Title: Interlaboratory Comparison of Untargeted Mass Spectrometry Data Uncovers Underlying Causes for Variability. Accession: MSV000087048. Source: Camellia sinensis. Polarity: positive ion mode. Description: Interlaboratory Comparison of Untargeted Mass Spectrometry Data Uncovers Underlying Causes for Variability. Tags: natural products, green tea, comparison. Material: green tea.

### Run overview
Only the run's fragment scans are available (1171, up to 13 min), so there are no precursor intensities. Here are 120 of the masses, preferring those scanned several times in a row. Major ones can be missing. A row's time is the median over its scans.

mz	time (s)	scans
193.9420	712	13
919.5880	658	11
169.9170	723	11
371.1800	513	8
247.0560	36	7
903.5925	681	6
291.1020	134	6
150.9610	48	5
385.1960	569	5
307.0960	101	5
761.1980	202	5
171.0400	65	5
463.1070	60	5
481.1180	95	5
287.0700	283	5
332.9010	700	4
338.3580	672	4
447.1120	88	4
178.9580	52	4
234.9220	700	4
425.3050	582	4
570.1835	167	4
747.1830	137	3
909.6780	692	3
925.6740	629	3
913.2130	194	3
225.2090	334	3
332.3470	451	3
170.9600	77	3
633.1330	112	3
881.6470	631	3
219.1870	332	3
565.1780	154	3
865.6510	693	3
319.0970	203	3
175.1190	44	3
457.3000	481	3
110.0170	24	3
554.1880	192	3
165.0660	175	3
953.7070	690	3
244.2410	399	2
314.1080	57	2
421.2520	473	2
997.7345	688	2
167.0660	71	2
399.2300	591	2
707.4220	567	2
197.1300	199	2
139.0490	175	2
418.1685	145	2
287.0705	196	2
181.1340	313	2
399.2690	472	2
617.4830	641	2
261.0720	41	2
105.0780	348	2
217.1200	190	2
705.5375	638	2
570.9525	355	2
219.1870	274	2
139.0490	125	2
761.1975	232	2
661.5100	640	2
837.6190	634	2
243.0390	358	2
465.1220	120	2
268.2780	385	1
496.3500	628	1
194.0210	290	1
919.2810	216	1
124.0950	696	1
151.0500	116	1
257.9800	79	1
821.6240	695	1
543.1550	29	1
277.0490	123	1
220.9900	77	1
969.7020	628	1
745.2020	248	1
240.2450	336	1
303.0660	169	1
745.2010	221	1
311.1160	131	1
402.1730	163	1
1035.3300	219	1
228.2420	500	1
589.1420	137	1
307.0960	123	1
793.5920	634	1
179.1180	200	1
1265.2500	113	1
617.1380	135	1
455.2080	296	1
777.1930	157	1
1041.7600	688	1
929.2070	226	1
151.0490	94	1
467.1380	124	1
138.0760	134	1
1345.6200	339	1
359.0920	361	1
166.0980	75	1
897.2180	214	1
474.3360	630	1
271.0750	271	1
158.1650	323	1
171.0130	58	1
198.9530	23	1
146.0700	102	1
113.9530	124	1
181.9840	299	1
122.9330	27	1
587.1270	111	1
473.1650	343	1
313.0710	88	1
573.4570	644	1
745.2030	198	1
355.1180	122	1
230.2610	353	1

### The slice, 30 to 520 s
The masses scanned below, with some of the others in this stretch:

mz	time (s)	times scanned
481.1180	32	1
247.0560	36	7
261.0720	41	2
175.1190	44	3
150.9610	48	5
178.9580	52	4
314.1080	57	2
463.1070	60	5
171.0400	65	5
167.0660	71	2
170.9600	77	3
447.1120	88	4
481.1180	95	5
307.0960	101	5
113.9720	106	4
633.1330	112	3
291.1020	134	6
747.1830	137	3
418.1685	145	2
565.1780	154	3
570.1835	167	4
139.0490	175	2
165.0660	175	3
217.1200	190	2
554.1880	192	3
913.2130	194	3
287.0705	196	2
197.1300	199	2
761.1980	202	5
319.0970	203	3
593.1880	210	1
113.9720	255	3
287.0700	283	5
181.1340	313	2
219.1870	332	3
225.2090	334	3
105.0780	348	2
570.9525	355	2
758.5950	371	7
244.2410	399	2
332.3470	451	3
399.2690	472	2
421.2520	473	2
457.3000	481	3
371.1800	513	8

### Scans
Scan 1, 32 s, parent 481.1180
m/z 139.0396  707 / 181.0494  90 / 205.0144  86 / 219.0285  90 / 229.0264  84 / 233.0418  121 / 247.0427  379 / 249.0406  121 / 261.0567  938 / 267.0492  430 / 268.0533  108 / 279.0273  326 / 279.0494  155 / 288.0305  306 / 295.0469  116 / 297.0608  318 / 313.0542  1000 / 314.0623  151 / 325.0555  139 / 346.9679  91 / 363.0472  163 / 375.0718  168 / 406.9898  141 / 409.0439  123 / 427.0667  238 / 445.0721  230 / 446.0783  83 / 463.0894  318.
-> Reads as metal adduct ion. (p = 0.56)

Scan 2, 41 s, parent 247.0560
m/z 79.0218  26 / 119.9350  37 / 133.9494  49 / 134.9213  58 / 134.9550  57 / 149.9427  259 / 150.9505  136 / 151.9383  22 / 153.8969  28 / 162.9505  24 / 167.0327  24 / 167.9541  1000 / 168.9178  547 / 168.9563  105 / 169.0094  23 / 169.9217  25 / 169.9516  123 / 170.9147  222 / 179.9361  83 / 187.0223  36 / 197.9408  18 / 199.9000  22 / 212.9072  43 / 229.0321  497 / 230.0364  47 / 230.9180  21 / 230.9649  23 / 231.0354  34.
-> Reads as iron adduct ion (FeC8H19N2OS+). (p = 0.73)

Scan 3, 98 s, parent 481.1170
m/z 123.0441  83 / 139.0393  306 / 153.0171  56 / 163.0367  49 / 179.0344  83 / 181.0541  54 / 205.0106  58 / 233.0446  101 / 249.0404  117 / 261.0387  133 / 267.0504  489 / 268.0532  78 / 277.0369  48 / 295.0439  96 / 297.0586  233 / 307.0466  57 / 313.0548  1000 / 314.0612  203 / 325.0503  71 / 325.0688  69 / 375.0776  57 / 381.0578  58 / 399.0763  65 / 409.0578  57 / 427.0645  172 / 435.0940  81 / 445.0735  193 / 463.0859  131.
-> Reads as metal adduct ion. (p = 0.57)

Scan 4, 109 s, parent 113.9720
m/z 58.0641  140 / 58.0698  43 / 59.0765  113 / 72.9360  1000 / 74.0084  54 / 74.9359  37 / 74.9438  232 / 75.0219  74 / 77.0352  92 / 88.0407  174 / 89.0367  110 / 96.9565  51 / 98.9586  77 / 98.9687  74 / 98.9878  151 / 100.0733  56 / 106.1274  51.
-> Reads as inorganic or metal-containing ion. (p = 0.80)

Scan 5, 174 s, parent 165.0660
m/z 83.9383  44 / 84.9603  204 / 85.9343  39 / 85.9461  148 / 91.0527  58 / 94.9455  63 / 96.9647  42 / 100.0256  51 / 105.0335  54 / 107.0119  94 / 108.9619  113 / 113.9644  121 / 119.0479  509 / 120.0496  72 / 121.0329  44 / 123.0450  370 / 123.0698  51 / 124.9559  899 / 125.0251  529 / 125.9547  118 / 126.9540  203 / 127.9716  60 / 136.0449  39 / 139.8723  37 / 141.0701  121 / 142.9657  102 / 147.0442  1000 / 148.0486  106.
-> Reads as inorganic or metal-containing ion. A better scan would help confirm this. (p = 0.78)

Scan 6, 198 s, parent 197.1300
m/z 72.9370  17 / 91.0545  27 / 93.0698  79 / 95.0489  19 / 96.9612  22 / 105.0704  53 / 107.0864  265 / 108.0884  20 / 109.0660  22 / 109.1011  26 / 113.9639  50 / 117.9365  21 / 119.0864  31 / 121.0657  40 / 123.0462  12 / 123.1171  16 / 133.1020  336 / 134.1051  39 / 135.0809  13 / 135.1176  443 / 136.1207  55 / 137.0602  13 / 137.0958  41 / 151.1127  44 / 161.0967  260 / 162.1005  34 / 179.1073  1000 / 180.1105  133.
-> Peaks explained: 107.0864 C8H11+, 105.0704 C8H9+, 93.0698 C7H9+. Tentative composition C10H17N2O2+.

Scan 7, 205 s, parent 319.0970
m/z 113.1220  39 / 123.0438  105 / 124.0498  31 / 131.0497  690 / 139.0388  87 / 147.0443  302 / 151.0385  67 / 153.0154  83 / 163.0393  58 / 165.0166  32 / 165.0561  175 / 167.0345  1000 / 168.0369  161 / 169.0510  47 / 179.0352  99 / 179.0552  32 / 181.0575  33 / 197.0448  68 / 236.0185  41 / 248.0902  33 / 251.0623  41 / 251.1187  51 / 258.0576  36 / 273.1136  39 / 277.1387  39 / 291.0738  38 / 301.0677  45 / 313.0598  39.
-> Tentative composition C20H15O4+. A better scan would help confirm this. (p = 0.65)

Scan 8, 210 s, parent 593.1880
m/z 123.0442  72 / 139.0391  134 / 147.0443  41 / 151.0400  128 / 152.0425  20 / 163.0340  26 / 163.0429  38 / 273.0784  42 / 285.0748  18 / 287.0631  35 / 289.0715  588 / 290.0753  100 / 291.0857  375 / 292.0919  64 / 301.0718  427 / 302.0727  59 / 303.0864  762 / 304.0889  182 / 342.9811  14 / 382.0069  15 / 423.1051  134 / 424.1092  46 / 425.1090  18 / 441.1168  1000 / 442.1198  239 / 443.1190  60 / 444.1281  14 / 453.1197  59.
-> Assigned ions: 441.1168 C23H21O9+, 303.0864 C16H15O6+. Tentative composition C28H33O14+. (p = 0.65)

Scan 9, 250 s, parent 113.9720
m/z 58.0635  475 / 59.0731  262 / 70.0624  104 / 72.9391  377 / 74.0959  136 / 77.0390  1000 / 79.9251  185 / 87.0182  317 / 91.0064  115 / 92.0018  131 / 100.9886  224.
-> Reads as inorganic or metal-containing ion. A better scan would help confirm this. (p = 0.78)

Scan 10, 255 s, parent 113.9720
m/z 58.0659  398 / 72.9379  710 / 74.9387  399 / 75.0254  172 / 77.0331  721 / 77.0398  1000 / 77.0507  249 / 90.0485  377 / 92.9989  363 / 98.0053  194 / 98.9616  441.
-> Reads as inorganic or metal-containing ion. A better scan would help confirm this. (p = 0.78)

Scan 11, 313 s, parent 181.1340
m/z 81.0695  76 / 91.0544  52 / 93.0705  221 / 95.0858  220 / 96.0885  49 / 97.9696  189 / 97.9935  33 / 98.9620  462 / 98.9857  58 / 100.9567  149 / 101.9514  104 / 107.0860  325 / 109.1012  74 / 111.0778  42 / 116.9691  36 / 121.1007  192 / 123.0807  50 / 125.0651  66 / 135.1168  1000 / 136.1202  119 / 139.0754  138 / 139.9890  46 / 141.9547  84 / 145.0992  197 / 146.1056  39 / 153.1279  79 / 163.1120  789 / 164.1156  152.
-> Tentative composition C10H17N2O+. This ion alone may not settle the call.

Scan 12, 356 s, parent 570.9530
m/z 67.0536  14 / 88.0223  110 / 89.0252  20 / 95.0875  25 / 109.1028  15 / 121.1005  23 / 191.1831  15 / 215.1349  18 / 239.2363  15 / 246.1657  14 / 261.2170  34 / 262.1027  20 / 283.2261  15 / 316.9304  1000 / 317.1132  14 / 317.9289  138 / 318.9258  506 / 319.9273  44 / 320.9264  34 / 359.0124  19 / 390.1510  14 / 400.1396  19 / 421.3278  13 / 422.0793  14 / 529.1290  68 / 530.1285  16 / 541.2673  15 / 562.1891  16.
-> Reads as inorganic or metal-containing ion. (p = 0.80)

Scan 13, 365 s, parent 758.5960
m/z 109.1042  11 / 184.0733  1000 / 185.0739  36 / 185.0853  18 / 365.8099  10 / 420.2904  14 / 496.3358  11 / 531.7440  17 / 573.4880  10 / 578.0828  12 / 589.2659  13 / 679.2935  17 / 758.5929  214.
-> C43H85NO7P+; most likely C43H84NO7P as [M+H]+. No structure assigned. (p = 0.86) Likely class: Glycerophospholipids.

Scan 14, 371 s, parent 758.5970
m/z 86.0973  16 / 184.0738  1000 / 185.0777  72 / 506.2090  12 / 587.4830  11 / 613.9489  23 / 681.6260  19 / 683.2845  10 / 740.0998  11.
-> Tentative composition C43H85NO7P+.

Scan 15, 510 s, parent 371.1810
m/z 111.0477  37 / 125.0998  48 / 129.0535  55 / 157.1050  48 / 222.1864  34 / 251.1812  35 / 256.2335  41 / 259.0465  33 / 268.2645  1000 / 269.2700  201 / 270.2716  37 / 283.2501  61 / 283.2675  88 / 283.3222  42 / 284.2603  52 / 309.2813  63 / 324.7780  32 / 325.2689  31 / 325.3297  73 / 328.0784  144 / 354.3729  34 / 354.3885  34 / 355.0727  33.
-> Reads as siloxane background ion. A better scan would help confirm this. (p = 0.93)

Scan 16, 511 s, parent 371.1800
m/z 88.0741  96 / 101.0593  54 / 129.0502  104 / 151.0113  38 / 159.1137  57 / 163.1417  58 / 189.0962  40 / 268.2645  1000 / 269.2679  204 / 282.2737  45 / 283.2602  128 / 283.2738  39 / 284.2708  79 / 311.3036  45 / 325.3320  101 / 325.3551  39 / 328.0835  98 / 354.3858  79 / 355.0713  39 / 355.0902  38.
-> Reads as siloxane background ion. A better scan would help confirm this. (p = 0.93)

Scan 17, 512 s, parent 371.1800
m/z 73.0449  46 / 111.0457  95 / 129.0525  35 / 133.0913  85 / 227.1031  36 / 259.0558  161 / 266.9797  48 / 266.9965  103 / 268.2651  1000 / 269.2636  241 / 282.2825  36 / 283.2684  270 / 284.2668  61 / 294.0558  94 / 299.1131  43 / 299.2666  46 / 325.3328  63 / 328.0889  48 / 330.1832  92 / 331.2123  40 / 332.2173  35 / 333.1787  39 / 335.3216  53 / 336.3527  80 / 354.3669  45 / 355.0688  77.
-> Reads as siloxane background ion. A better scan would help confirm this. (p = 0.93)

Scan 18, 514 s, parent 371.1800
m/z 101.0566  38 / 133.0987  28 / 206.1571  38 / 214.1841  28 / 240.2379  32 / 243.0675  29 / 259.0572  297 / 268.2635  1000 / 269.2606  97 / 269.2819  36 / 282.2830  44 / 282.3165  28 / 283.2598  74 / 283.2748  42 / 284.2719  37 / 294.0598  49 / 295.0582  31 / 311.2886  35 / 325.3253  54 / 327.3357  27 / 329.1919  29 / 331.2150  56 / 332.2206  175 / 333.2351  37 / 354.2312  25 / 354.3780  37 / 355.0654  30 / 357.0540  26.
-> Reads as siloxane background ion. A better scan would help confirm this. (p = 0.93)

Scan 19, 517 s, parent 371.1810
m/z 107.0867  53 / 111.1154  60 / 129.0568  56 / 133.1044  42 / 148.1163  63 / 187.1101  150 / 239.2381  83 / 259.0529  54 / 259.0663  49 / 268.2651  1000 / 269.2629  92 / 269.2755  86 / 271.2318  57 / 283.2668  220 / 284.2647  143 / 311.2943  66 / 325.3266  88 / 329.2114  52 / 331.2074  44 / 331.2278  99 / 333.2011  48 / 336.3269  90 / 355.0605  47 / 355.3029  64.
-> Reads as siloxane background ion. A better scan would help confirm this. (p = 0.93)

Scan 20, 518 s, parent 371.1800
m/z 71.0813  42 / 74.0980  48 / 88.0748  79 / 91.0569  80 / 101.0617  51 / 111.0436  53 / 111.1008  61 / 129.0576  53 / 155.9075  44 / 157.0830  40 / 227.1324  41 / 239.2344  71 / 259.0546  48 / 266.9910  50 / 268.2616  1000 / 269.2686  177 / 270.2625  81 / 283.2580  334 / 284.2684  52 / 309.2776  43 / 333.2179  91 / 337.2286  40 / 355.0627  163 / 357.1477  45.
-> Reads as siloxane background ion. A better scan would help confirm this. (p = 0.93)

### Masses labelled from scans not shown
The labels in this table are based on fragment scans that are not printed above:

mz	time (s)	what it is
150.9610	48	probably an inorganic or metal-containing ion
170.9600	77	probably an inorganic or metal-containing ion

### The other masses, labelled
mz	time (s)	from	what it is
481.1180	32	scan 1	probably a metal adduct ion
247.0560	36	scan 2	probably an iron adduct ion
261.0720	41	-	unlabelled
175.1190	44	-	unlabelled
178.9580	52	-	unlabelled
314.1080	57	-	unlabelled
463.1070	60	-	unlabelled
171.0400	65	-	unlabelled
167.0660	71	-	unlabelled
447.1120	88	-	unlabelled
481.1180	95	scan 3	probably a metal adduct ion
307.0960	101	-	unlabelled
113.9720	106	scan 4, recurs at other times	probably an inorganic or metal-containing ion (perhaps background, or a peak's tail)
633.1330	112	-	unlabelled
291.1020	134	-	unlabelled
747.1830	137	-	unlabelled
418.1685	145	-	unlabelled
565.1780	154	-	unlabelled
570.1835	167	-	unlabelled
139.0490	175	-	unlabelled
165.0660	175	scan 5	probably an inorganic or metal-containing ion
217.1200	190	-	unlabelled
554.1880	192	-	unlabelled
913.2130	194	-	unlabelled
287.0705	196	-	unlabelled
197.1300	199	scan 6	tentatively C10H17N2O2+
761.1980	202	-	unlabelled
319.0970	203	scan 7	tentatively C20H15O4+
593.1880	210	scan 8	tentatively C28H33O14+
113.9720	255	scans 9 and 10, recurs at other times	probably an inorganic or metal-containing ion (perhaps background, or a peak's tail)
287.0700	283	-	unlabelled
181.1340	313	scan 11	tentatively C10H17N2O+
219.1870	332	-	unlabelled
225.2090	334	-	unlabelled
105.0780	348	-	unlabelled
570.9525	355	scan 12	probably an inorganic or metal-containing ion
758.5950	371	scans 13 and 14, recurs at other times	probably C43H84NO7P [M+H]+ (perhaps background, or a peak's tail)
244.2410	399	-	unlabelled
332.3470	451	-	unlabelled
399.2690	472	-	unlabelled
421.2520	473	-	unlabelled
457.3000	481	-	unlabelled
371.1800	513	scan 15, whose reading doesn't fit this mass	unlabelled